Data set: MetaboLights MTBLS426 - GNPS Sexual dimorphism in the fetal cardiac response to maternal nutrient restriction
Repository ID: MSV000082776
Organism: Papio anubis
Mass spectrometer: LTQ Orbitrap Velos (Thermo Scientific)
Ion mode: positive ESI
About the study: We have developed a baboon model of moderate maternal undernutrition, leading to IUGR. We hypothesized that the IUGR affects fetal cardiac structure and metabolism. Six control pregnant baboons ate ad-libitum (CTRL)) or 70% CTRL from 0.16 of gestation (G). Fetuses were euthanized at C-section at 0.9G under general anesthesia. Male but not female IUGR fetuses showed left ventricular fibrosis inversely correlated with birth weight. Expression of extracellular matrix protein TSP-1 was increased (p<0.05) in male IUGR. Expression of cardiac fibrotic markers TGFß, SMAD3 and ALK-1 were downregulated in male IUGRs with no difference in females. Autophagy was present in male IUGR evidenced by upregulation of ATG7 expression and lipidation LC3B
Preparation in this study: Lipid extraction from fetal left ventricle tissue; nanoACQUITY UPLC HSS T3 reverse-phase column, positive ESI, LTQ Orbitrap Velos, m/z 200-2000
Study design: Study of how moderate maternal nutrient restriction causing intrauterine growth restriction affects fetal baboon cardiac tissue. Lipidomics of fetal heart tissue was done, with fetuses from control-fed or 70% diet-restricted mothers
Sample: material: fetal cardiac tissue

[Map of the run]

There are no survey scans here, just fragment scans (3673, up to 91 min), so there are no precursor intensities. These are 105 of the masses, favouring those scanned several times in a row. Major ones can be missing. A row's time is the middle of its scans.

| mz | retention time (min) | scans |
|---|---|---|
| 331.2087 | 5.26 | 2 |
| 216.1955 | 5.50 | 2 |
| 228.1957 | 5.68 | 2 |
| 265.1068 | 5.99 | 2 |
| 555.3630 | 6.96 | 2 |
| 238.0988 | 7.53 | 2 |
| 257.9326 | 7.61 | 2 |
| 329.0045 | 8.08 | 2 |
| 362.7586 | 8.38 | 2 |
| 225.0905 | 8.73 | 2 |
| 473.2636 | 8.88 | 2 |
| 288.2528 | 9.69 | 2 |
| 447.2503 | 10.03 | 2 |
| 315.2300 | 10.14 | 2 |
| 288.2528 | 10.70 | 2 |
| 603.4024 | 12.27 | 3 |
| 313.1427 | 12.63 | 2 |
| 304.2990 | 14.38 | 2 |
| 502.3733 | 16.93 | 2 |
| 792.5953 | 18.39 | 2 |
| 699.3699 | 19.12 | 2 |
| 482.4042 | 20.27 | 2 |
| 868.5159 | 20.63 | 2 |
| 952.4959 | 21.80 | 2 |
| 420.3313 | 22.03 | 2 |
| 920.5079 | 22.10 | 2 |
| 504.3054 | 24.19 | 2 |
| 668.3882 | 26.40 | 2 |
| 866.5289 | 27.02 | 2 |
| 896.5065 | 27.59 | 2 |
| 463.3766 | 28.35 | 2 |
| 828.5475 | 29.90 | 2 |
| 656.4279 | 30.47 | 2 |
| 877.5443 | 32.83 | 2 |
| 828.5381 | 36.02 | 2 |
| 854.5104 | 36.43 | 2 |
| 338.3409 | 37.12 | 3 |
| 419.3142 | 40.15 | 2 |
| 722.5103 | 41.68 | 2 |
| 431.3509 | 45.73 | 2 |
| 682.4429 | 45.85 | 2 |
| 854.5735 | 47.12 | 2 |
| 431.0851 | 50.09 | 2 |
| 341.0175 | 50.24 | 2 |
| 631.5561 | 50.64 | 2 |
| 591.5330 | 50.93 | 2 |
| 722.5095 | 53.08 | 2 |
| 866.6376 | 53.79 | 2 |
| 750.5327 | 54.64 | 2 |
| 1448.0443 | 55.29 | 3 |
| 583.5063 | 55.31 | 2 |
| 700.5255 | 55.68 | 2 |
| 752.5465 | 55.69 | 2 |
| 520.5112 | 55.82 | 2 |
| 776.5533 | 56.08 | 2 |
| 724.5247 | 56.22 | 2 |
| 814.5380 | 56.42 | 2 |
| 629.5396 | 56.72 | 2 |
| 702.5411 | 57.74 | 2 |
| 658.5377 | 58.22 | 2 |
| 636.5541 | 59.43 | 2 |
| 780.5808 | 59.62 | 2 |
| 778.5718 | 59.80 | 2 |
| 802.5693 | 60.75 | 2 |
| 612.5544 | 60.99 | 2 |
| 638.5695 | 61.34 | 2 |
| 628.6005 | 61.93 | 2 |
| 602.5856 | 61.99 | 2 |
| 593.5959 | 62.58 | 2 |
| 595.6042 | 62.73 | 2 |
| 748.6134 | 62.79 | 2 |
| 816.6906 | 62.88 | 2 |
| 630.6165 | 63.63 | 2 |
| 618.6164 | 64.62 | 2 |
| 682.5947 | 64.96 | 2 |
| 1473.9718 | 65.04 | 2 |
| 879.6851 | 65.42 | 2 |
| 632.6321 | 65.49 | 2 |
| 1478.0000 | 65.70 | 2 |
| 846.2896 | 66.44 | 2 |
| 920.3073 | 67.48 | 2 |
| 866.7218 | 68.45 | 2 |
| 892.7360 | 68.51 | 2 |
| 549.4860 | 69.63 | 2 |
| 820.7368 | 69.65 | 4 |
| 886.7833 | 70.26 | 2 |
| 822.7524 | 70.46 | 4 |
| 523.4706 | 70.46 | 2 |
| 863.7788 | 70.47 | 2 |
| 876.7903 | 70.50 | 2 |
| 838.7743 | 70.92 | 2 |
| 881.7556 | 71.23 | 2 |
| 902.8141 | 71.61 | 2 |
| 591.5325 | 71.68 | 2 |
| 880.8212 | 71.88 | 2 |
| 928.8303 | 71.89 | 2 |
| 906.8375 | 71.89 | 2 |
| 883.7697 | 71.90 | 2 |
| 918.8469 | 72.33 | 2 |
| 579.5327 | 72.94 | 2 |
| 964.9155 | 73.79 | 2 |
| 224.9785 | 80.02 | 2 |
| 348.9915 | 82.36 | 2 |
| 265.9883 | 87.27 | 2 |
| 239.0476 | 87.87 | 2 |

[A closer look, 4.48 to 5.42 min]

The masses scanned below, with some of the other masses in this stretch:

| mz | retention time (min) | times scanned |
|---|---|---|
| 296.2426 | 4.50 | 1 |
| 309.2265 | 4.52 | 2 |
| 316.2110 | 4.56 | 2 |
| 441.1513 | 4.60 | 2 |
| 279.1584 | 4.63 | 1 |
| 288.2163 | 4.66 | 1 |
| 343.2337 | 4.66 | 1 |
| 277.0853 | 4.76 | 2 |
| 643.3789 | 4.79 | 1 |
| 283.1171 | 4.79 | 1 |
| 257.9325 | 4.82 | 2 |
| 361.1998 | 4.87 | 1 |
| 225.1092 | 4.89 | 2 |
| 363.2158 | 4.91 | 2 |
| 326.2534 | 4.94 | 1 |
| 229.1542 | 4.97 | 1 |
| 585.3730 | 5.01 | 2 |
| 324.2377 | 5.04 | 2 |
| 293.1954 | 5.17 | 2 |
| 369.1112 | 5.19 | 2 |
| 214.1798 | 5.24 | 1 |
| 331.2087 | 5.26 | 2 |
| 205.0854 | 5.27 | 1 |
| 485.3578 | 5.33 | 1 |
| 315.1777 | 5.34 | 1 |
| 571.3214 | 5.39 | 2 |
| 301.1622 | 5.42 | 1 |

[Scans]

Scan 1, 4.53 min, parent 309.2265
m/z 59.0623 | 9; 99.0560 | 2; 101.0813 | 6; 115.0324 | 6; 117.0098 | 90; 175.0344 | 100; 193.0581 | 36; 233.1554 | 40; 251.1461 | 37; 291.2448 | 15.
Ion formula C15H33O6+; adduct and structure open. A better scan would help confirm this. Some main peaks are unassigned, so the spectrum may be mixed.

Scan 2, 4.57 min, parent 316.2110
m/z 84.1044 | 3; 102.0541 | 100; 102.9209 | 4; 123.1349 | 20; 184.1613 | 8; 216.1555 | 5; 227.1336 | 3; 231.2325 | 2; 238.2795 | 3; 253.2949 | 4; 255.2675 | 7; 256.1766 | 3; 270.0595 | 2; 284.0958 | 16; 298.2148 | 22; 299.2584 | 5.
Ion formula probably C16H30NO5+. Estimated probability 0.75.
Peaks: 102.0541 C4H8NO2+

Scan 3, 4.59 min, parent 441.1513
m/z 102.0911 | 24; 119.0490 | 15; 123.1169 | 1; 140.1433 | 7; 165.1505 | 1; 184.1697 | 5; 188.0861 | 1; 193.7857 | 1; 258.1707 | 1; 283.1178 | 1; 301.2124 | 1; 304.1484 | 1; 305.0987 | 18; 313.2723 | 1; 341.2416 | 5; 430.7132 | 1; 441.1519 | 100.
Ion formula probably C22H26NaO8+.

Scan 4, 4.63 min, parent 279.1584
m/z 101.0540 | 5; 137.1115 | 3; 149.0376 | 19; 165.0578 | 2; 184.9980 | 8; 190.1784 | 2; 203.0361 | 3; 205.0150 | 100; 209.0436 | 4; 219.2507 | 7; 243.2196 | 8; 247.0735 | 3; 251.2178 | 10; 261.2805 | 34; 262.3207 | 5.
Ion formula C16H23O4+; adduct and structure open. A better scan would help confirm this. Some main peaks are unassigned, so the spectrum may be mixed.

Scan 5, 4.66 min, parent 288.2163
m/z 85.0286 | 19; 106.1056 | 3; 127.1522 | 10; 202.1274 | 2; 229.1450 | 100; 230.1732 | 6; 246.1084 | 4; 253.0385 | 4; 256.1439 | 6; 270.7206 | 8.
Ion formula probably C15H30NO4+.

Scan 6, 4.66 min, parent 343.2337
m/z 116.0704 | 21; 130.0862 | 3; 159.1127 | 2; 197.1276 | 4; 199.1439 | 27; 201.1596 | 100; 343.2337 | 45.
Fragments with one fitting formula: 116.0704 C5H10NO2+. Tentative formulas, best first: C16H31N4O4+, score 0.29.

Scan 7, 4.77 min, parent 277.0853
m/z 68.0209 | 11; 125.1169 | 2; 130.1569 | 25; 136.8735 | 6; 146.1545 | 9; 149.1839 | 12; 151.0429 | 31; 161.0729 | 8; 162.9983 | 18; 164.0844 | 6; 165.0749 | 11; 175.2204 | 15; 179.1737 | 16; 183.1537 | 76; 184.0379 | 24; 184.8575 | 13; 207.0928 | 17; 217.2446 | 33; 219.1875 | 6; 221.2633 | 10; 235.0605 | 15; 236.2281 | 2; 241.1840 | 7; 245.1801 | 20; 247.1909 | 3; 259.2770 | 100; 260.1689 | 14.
Ion formula C18H13O3+; adduct and structure open. A better scan would help confirm this. Some main peaks are unassigned, so the spectrum may be mixed.

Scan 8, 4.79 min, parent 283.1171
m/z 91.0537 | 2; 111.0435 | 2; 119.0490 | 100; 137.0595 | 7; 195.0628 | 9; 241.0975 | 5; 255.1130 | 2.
Tentative formulas, best first: C14H19O6+, score 0.69. Top candidate: [M+H]+ of C14H18O6. If C14H19O6+: fragment formulas: 137.0595 C8H9O2+, 119.0490 C8H7O+.

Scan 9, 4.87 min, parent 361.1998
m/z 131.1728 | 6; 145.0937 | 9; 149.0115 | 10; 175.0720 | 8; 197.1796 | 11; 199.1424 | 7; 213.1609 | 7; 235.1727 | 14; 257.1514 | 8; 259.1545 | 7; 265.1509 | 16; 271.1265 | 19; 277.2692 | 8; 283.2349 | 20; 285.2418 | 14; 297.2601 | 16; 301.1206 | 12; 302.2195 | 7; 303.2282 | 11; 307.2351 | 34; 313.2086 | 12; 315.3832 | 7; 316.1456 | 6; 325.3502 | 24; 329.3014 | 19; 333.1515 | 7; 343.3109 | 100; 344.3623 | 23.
Ion formula C21H29O5+; adduct and structure open. A better scan would help confirm this. Some main peaks are unassigned, so the spectrum may be mixed.

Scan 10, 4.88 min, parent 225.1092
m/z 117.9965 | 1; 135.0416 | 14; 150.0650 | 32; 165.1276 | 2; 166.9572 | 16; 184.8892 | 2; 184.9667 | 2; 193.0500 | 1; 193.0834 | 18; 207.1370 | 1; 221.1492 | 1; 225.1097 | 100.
Precursor loses CH4O to 193.0834.

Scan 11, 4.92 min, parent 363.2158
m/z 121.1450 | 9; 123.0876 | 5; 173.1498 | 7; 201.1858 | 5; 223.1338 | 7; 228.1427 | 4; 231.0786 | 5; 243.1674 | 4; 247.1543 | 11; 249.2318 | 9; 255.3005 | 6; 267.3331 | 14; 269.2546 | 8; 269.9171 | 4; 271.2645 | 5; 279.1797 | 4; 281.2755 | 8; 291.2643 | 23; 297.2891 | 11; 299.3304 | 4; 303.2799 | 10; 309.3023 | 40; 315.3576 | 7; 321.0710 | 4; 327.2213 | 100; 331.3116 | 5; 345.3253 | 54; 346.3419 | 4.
Ion formula C21H31O5+; adduct and structure open. A better scan would help confirm this. Some main peaks are unassigned, so the spectrum may be mixed.

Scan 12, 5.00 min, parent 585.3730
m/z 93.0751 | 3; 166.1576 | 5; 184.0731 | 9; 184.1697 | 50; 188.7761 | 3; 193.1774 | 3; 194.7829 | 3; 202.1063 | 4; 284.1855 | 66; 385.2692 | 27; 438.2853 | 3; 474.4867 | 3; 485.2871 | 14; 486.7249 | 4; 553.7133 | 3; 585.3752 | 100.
Tentative formulas, best first: C30H53N2O9+, score 0.22.

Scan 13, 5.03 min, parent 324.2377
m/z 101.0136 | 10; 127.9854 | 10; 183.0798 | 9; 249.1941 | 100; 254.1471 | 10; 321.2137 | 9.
Tentative formulas, best first: C15H34NO6+, score 0.17.

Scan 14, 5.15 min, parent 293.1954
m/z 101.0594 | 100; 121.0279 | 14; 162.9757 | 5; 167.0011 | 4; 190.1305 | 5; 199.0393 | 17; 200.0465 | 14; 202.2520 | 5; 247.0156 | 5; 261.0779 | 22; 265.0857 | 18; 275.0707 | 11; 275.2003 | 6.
Likely formula C14H28O6 ([M+H]+, ion C14H29O6+). A better scan would help confirm this. Estimated probability 0.90.
Peaks: 101.0594 C5H9O2+ | 121.0279 C7H5O2+

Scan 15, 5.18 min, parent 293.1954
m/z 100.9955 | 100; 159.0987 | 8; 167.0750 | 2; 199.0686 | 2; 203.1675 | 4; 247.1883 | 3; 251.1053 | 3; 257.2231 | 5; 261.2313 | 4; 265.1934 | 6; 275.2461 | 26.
Ion formula C14H29O6+; adduct and structure open. A better scan would help confirm this. Some main peaks are unassigned, so the spectrum may be mixed.

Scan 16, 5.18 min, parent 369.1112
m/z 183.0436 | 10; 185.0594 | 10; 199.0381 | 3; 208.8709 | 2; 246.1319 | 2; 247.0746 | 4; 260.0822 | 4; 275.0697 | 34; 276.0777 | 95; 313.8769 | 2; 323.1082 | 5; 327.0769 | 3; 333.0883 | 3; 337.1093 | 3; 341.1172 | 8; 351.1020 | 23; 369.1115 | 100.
Likely formula C24H16O4 ([M+H]+, ion C24H17O4+). Estimated probability 0.84.
Peaks: 183.0436 C12H7O2+ | 185.0594 C12H9O2+ | 247.0746 C17H11O2+ | 275.0697 C18H11O3+ (C6H6O lost) | 276.0777 C18H12O3+• | 341.1172 C23H17O3+ (CO lost) | 351.1020 C24H15O3+ (H2O lost) | 369.1115 C24H17O4+ precursor

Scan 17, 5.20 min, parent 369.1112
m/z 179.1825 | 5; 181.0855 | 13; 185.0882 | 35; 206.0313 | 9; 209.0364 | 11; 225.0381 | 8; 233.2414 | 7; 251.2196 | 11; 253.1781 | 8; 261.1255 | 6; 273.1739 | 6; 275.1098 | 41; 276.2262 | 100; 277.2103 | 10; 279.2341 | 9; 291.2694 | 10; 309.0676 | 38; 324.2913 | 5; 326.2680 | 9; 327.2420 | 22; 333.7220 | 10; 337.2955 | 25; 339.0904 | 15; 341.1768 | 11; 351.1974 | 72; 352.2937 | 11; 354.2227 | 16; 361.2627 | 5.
Ion formula C24H17O4+; adduct and structure open. A better scan would help confirm this. Some main peaks are unassigned, so the spectrum may be mixed.

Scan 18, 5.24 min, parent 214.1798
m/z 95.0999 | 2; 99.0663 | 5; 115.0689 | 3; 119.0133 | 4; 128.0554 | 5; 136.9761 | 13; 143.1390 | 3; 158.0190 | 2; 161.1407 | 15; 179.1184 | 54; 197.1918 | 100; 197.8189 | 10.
Ion formula probably C12H24NO2+. Some main peaks are unassigned, so the spectrum may be mixed.

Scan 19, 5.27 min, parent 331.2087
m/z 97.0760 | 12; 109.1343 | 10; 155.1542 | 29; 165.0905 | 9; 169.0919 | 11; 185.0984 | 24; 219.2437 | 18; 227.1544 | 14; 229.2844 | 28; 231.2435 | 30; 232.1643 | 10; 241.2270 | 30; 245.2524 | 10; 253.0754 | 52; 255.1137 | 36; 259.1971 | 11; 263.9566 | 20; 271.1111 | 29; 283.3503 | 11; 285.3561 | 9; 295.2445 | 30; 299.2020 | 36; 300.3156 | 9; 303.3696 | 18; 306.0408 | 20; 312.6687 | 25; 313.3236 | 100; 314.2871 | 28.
Fragments with one fitting formula: 155.1542 C9H19N2+, 97.0760 C5H9N2+.

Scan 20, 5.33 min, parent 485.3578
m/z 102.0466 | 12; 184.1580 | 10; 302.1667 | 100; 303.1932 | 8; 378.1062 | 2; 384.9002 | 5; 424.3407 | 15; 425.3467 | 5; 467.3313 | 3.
Ion formula C26H49N2O6+; adduct and structure open. A better scan would help confirm this. Some main peaks are unassigned, so the spectrum may be mixed.

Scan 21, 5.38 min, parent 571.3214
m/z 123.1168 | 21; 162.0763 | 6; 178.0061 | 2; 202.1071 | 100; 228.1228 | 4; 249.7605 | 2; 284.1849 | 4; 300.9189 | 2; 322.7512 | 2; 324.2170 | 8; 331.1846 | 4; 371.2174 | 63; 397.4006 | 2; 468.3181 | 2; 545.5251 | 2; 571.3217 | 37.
Fragments with one fitting formula: 123.1168 C9H15+. Tentative formulas, best first: C28H47N2O10+, score 0.36.

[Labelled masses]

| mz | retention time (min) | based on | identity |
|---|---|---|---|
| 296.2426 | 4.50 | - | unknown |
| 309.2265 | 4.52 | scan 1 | probably C15H33O6+ (the spectrum may be mixed) |
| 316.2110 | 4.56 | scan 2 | tentatively C16H30NO5+ |
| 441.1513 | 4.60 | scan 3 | tentatively C22H26NaO8+ |
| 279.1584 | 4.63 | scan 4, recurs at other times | probably C16H23O4+ (the spectrum may be mixed) (perhaps background, or a peak's tail) |
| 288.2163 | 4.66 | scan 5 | tentatively C15H30NO4+ |
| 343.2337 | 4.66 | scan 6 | unknown |
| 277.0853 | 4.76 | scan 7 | probably C18H13O3+ (the spectrum may be mixed) |
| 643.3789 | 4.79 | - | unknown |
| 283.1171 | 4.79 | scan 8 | unknown |
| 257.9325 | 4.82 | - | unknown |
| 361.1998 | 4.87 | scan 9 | probably C21H29O5+ (the spectrum may be mixed) |
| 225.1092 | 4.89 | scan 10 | unknown |
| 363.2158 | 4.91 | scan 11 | probably C21H31O5+ (the spectrum may be mixed) |
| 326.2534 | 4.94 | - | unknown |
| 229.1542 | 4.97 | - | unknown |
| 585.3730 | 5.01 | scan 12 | unknown |
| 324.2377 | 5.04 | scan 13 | unknown |
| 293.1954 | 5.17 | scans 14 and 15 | probably C14H28O6 [M+H]+ |
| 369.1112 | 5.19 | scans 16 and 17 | probably C24H16O4 [M+H]+ |
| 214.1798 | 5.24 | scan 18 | tentatively C12H24NO2+ (the spectrum may be mixed) |
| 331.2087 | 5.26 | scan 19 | unknown |
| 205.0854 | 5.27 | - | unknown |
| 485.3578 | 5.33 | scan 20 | probably C26H49N2O6+ (the spectrum may be mixed) |
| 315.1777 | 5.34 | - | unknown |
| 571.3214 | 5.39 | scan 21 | unknown |
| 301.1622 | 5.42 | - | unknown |